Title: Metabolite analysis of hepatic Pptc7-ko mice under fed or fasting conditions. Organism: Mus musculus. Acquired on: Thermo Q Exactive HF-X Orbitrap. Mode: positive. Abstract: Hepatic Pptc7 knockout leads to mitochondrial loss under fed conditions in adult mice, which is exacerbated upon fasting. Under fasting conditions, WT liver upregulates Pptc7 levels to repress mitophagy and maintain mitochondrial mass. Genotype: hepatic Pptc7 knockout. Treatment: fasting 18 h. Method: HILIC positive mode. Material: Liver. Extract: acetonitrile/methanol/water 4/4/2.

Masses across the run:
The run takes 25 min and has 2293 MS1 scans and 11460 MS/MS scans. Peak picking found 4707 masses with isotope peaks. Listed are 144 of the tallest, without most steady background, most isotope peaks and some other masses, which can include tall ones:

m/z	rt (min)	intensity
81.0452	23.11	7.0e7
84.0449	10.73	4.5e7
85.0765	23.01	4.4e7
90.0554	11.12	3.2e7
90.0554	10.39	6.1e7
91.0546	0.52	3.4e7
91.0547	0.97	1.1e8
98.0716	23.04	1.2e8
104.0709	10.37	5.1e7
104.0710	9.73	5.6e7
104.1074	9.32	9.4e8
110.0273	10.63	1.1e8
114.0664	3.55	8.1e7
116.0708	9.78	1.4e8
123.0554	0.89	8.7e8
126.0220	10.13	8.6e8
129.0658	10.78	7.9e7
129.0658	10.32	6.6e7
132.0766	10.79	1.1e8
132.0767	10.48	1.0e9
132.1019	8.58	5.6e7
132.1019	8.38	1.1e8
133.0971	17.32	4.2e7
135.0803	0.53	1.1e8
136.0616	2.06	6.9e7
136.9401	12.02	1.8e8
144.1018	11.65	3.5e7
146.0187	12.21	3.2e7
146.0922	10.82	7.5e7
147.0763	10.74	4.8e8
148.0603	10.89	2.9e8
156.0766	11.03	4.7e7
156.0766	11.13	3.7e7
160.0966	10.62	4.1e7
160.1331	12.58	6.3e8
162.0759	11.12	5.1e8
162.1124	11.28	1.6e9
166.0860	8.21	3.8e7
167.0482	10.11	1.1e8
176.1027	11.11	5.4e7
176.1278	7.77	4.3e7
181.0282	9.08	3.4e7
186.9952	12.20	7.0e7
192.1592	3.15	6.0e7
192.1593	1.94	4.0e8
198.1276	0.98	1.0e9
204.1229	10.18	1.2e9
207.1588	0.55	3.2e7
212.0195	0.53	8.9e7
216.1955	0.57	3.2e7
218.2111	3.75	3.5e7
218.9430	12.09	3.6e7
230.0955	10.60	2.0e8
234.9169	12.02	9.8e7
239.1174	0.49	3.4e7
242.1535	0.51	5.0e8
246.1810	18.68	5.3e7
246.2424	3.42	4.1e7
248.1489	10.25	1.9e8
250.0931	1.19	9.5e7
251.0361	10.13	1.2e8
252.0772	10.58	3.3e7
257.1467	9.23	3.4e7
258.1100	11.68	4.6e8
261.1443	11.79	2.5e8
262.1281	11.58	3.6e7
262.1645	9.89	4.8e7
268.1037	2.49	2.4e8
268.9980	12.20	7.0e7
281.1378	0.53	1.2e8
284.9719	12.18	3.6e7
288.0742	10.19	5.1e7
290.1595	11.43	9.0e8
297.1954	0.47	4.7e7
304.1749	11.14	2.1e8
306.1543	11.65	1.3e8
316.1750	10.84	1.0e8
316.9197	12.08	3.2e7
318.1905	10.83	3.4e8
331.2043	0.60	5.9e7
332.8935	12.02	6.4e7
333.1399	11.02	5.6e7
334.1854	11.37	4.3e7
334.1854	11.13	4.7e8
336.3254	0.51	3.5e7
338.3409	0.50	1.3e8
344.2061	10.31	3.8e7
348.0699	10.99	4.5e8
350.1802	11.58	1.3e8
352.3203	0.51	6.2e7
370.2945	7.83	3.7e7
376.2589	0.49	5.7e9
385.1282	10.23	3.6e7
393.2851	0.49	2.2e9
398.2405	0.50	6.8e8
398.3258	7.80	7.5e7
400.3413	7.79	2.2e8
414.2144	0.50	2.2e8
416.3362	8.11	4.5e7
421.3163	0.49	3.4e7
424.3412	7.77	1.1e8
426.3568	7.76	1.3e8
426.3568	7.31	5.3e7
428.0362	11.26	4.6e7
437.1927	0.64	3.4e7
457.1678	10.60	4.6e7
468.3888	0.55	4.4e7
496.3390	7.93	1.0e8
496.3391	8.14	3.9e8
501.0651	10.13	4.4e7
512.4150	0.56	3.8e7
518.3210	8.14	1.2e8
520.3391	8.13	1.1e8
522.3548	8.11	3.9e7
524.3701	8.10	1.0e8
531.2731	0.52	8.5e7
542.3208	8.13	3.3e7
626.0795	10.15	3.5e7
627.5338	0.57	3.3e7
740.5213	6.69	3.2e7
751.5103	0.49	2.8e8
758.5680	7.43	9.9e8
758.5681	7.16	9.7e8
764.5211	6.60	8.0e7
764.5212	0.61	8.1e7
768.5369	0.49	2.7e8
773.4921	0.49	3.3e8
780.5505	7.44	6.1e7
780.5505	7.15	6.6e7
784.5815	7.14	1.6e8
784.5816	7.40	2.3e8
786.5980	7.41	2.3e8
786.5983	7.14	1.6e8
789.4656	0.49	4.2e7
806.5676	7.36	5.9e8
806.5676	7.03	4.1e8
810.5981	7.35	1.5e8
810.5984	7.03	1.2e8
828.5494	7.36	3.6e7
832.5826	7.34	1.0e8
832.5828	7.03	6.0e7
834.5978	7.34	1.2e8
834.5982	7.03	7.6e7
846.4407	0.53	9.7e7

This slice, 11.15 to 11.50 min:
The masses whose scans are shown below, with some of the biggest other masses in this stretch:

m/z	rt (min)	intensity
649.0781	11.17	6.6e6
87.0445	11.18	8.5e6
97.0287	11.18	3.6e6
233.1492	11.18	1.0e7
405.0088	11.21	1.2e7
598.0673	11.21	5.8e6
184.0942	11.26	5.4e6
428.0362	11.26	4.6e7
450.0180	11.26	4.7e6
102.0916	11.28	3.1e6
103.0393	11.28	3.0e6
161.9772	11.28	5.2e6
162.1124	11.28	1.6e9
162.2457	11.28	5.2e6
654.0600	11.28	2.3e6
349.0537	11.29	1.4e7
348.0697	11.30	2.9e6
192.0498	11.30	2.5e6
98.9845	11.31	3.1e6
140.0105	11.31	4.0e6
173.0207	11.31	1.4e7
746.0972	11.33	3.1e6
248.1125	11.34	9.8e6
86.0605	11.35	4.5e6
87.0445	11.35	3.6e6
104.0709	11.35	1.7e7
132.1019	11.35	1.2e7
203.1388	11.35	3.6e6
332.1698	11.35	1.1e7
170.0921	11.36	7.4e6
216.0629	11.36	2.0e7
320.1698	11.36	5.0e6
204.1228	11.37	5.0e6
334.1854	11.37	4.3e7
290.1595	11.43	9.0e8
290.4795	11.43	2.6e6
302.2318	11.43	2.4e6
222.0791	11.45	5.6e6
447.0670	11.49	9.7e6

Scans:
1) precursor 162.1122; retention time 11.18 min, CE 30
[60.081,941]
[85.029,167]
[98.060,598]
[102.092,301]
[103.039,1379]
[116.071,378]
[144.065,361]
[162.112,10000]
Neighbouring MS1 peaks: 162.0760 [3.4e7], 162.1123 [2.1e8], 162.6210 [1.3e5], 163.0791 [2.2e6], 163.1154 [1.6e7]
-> Ion formula C7H16NO3+; adduct and structure open. Confidence 1.00.
Peak assignments:
60.081 C3H10N+ (loss of C4H6O3)
85.029 C4H5O2+
98.060 C5H8NO+
102.092 C5H12NO+ (loss of C2H4O2)
103.039 C4H7O3+ (loss of C3H9N)
116.071 C5H10NO2+ (loss of C2H6O)
162.112 C7H16NO3+ precursor

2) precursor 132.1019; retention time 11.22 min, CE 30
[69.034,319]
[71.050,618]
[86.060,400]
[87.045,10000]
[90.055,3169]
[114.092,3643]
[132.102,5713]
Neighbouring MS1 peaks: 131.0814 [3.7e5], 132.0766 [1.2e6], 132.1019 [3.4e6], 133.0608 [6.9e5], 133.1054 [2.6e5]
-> Ion formula C6H14NO2+; adduct and structure open. May be an in-source fragment. Confidence 1.00.
Peak assignments:
71.050 C4H7O+ (loss of C2H7NO)
87.045 C4H7O2+ (loss of C2H7N)
90.055 C3H8NO2+ (loss of C3H6)
114.092 C6H12NO+ (loss of H2O)
132.102 C6H14NO2+ precursor

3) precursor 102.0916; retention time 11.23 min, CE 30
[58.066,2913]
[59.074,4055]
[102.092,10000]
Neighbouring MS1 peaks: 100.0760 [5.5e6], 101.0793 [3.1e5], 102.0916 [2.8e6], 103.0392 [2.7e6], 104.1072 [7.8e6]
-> Ion formula C5H12NO+; adduct and structure open. Confidence 0.97.
Peak assignments:
58.066 C3H8N+ (loss of C2H4O)
102.092 C5H12NO+ precursor

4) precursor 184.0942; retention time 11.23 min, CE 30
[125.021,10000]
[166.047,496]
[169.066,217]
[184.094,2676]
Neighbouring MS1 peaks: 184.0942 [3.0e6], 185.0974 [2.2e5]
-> Tentatively Carnitine, C[N+](C)(C)CC(O)CC(=O)O (C7H15NO3, [M+Na]+). Confidence 0.50.
Peak assignments:
125.021 C4H6NaO3+ (loss of C3H9N)
184.094 C7H15NNaO3+ precursor
Ranked candidates for C7H16NO3 [M+Na]+:
Carnitine, C[N+](C)(C)CC(O)CC(=O)O 50%
none of these 50%

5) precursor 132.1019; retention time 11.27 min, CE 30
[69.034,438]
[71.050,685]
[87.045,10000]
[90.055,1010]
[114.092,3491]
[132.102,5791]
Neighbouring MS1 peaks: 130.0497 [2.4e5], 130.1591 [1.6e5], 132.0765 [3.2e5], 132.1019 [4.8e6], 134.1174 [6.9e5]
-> Ion formula C6H14NO2+; adduct and structure open. May be an in-source fragment. Confidence 1.00.
Peak assignments:
69.034 C4H5O+
71.050 C4H7O+ (loss of C2H7NO)
87.045 C4H7O2+ (loss of C2H7N)
90.055 C3H8NO2+ (loss of C3H6)
114.092 C6H12NO+ (loss of H2O)
132.102 C6H14NO2+ precursor

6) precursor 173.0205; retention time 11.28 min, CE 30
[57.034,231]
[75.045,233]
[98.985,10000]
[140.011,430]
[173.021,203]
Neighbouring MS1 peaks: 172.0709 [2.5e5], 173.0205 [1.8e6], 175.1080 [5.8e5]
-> Ion formula C3H10O6P+; adduct and structure open. May be an in-source fragment. Confidence 1.00.
Peak assignments:
98.985 H4O4P+ (loss of C3H6O2)
173.021 C3H10O6P+ precursor

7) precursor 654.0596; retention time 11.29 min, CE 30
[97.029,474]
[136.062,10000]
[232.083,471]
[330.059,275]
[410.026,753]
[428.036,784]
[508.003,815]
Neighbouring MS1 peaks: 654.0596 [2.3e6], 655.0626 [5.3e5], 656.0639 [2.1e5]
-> C16H27N5O17P3+; most likely C16H26N5O17P3 as [M+H]+. No structure assigned. Confidence 0.93.
Peak assignments:
97.029 C5H5O2+
136.062 C5H6N5+
Ranked candidates for C16H26N5O17P3 [M+H]+:
COC1OC(COP(=O)(O)OP(=O)(O)OCC2OC(n3cnc4c(N)ncnc43)C(OP(=O)(O)O)C2O)C(O)C1O (in silico) 9%
CC1OC(OP(=O)(O)OP(=O)(O)OCC2OC(n3cnc4c(N)ncnc43)C(O)C2OP(=O)(O)O)C(O)C(O)C1O (in silico) 5%
CC1OC(OP(=O)(O)OP(=O)(O)OCC2OC(n3cnc4c(N)ncnc43)C(OP(=O)(O)O)C2O)C(O)C(O)C1O (in silico) 5%
none of these 81%

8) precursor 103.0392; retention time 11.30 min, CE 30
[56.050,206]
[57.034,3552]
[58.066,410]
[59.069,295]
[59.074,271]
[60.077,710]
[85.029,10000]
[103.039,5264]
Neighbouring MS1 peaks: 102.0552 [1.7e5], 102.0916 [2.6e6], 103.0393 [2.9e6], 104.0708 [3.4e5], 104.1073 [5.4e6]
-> Appears at about the same time as scan 1, whose fragments include this mass, so it may be a piece formed before the scan. From this scan alone: C4H7O3+; most likely C4H6O3 as [M+H]+. No structure assigned. Confidence 0.90.
Peak assignments:
57.034 C3H5O+ (loss of CH2O2)
85.029 C4H5O2+ (loss of H2O)
103.039 C4H7O3+ precursor
Ranked candidates for C4H6O3 [M+H]+:
Acetoacetic acid, CC(=O)CC(=O)O 13%
Succinic acid semialdehyde, O=CCCC(=O)O 9%
none of these 78%

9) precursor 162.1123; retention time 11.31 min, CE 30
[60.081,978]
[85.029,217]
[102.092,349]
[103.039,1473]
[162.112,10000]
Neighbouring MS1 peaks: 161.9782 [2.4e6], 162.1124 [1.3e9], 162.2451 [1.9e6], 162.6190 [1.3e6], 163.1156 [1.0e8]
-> Comes out with scan 4, and the two masses fit one molecule, C7H15NO3, as [M+Na]+ there and [M+H]+ here. So this ion is probably C7H16NO3+.
Peak assignments:
60.081 C3H10N+ (loss of C4H6O3)
85.029 C4H5O2+
102.092 C5H12NO+ (loss of C2H4O2)
103.039 C4H7O3+ (loss of C3H9N)
162.112 C7H16NO3+ precursor

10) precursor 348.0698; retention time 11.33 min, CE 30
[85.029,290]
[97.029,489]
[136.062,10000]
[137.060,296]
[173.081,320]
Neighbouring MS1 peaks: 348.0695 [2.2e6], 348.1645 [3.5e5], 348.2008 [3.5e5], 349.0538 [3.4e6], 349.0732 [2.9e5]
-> Ion formula C10H15N5O7P+; adduct and structure open. Confidence 1.00.
Peak assignments:
97.029 C5H5O2+
136.062 C5H6N5+

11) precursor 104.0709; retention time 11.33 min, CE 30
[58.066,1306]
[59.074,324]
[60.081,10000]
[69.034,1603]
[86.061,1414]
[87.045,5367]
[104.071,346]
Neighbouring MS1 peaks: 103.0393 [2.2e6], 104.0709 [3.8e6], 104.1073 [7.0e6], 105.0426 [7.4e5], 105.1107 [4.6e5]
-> Ion formula C4H10NO2+; adduct and structure open. Confidence 1.00.
Peak assignments:
58.066 C3H8N+ (loss of CH2O2)
60.081 C3H10N+ (loss of CO2)
69.034 C4H5O+ (loss of H2O + NH3)
86.061 C4H8NO+ (loss of H2O)
87.045 C4H7O2+ (loss of NH3)
104.071 C4H10NO2+ precursor

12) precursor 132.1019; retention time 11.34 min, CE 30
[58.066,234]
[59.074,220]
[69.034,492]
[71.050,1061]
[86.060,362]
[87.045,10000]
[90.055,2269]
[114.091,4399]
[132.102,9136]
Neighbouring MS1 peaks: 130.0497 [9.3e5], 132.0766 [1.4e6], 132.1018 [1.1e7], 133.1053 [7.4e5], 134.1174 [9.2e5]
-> Ion formula C6H14NO2+; adduct and structure open. May be an in-source fragment. Confidence 1.00.
Peak assignments:
69.034 C4H5O+
71.050 C4H7O+ (loss of C2H7NO)
87.045 C4H7O2+ (loss of C2H7N)
90.055 C3H8NO2+ (loss of C3H6)
114.091 C6H12NO+ (loss of H2O)
132.102 C6H14NO2+ precursor

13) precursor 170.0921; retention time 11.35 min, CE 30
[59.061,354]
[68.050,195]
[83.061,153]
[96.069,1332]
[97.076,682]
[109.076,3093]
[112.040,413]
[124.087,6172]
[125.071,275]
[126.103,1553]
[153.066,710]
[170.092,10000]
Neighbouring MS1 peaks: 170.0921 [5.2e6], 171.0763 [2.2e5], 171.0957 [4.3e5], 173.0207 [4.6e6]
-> Level 2: 3-methylhistidine | C7H11N3O2 | [M+H]+ | Cn1cncc1CC(N)C(=O)O.
Peak assignments:
59.061 C2H7N2+ (loss of C5H5NO2)
68.050 C4H6N+ (loss of C3H6N2O2)
83.061 C4H7N2+ (*c1cncn1C)
97.076 C5H9N2+ (*Cc1cncn1C)
109.076 C6H9N2+ (loss of CH3NO2)
112.040 C5H6NO2+ (loss of C2H6N2)
124.087 C6H10N3+ (loss of CH2O2)
125.071 C6H9N2O+ (loss of CH3NO)
126.103 C6H12N3+ (loss of CO2)
153.066 C7H9N2O2+ (loss of NH3)
170.092 C7H12N3O2+ precursor

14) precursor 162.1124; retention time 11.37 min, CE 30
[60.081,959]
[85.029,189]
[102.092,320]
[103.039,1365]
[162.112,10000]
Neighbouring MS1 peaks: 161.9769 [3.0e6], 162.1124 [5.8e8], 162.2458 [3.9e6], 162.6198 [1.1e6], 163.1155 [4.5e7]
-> Comes out with scan 4, and together they fit one molecule, C7H15NO3, as [M+Na]+ there and [M+H]+ here. So this ion is probably C7H16NO3+.
Peak assignments:
60.081 C3H10N+ (loss of C4H6O3)
85.029 C4H5O2+
102.092 C5H12NO+ (loss of C2H4O2)
103.039 C4H7O3+ (loss of C3H9N)
162.112 C7H16NO3+ precursor

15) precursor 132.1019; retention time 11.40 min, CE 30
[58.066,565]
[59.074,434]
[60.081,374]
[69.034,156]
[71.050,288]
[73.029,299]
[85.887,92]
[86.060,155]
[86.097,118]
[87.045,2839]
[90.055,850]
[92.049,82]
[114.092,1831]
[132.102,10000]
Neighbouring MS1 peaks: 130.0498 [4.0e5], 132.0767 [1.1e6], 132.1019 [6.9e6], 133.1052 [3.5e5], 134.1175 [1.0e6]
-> Ion formula C6H14NO2+; adduct and structure open. May be an in-source fragment. Confidence 1.00.
Peak assignments:
58.066 C3H8N+ (loss of C3H6O2)
60.081 C3H10N+ (loss of C3H4O2)
69.034 C4H5O+
71.050 C4H7O+ (loss of C2H7NO)
73.029 C3H5O2+ (loss of C3H9N)
86.060 C4H8NO+ (loss of C2H6O)
86.097 C5H12N+ (loss of CH2O2)
87.045 C4H7O2+ (loss of C2H7N)
90.055 C3H8NO2+ (loss of C3H6)
114.092 C6H12NO+ (loss of H2O)
132.102 C6H14NO2+ precursor

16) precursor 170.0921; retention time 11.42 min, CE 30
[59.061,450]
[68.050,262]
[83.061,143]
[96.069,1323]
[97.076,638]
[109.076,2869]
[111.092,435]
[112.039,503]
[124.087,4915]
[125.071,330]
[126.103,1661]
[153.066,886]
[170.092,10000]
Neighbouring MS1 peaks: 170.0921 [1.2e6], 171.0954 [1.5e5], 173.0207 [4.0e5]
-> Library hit: 3-methylhistidine; C7H11N3O2; [M+H]+; Cn1cncc1CC(N)C(=O)O. Stereochemistry is not determined.
Peak assignments:
59.061 C2H7N2+ (loss of C5H5NO2)
68.050 C4H6N+ (loss of C3H6N2O2)
83.061 C4H7N2+ (*c1cncn1C)
97.076 C5H9N2+ (*Cc1cncn1C)
109.076 C6H9N2+ (loss of CH3NO2)
112.039 C5H6NO2+ (loss of C2H6N2)
124.087 C6H10N3+ (loss of CH2O2)
125.071 C6H9N2O+ (loss of CH3NO)
126.103 C6H12N3+ (loss of CO2)
153.066 C7H9N2O2+ (loss of NH3)
170.092 C7H12N3O2+ precursor

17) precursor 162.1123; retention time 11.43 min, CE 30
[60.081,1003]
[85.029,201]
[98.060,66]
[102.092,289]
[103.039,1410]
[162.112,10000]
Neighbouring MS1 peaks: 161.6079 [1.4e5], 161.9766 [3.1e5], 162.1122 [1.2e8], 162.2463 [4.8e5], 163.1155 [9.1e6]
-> Elutes with scan 4, and the two masses fit one molecule, C7H15NO3, as [M+Na]+ there and [M+H]+ here. The ion is then C7H16NO3+.
Peak assignments:
60.081 C3H10N+ (loss of C4H6O3)
85.029 C4H5O2+
98.060 C5H8NO+
102.092 C5H12NO+ (loss of C2H4O2)
103.039 C4H7O3+ (loss of C3H9N)
162.112 C7H16NO3+ precursor

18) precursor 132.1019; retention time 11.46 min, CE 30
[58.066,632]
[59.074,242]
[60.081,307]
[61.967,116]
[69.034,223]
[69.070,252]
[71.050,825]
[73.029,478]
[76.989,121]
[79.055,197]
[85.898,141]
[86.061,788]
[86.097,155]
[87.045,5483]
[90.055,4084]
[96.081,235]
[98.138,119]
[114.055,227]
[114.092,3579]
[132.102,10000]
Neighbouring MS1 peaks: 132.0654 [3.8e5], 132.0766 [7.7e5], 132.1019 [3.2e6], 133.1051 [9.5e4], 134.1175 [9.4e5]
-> Ion formula C6H14NO2+; adduct and structure open. May be an in-source fragment. Confidence 1.00.
Peak assignments:
58.066 C3H8N+ (loss of C3H6O2)
60.081 C3H10N+ (loss of C3H4O2)
69.034 C4H5O+
69.070 C5H9+ (loss of CH5NO2)
71.050 C4H7O+ (loss of C2H7NO)
73.029 C3H5O2+ (loss of C3H9N)
86.061 C4H8NO+ (loss of C2H6O)
87.045 C4H7O2+ (loss of C2H7N)
90.055 C3H8NO2+ (loss of C3H6)
96.081 C6H10N+ (loss of 2 H2O)
114.092 C6H12NO+ (loss of H2O)
132.102 C6H14NO2+ precursor

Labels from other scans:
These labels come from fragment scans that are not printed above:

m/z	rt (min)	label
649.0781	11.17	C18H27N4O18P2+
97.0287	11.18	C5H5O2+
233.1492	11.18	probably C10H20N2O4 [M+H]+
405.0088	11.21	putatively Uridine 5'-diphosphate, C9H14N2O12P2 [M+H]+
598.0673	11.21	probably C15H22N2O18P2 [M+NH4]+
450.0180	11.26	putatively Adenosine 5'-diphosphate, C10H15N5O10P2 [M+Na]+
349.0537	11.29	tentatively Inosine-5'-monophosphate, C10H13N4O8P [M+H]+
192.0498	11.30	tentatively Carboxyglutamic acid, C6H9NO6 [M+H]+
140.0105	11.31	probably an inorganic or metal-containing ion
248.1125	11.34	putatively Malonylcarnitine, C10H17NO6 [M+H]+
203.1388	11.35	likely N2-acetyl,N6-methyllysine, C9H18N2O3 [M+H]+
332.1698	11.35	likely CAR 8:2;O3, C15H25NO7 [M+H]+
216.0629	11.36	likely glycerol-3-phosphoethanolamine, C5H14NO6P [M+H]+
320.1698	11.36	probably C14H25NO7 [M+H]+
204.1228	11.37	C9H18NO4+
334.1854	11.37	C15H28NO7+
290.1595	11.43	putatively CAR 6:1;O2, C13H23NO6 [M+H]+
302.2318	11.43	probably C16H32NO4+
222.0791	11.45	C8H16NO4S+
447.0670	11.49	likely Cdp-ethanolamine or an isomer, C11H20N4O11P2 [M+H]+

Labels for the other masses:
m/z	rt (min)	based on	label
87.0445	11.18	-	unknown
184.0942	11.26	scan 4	tentatively Carnitine, C7H15NO3 [M+Na]+
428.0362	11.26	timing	probably [M+H]+ of the molecule that gives 450.0180 (putatively Adenosine 5'-diphosphate)
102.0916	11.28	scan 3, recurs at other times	C5H12NO+ (perhaps background, or a peak's tail)
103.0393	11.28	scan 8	probably C4H6O3 [M+H]+
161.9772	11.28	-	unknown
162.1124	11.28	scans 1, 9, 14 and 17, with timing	probably [M+H]+ of the molecule that gives 184.0942 (tentatively Carnitine)
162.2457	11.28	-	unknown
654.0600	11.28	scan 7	probably C16H26N5O17P3 [M+H]+
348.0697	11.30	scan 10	C10H15N5O7P+
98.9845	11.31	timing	probably an in-source fragment of the molecule that gives 173.0207 (C3H10O6P+)
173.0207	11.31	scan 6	C3H10O6P+
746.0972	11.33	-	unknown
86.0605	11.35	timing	probably [M+H-H2O]+ of the molecule that gives 104.0709 (C4H9NO2)
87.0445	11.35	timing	probably [M+H-NH3]+ of the molecule that gives 104.0709 (C4H9NO2)
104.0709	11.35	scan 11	C4H10NO2+, which with 86.0605 and 87.0445 fits [M+H]+ of C4H9NO2
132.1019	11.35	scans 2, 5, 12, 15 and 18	C6H14NO2+
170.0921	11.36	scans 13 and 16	putatively 3-methylhistidine, C7H11N3O2 [M+H]+
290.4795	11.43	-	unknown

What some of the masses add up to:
- At 11.26 min, 2 masses probably come from one molecule, putatively Adenosine 5'-diphosphate (C10H15N5O10P2): 450.0180 [M+Na]+ and 428.0362 [M+H]+.
- At 11.26 min, 2 masses probably come from one molecule, tentatively Carnitine (C7H15NO3): 184.0942 [M+Na]+ and 162.1124 [M+H]+.
- At 11.35 min, 3 masses probably come from one molecule, C4H9NO2: 104.0709 [M+H]+, 86.0605 [M+H-H2O]+ and 87.0445 [M+H-NH3]+.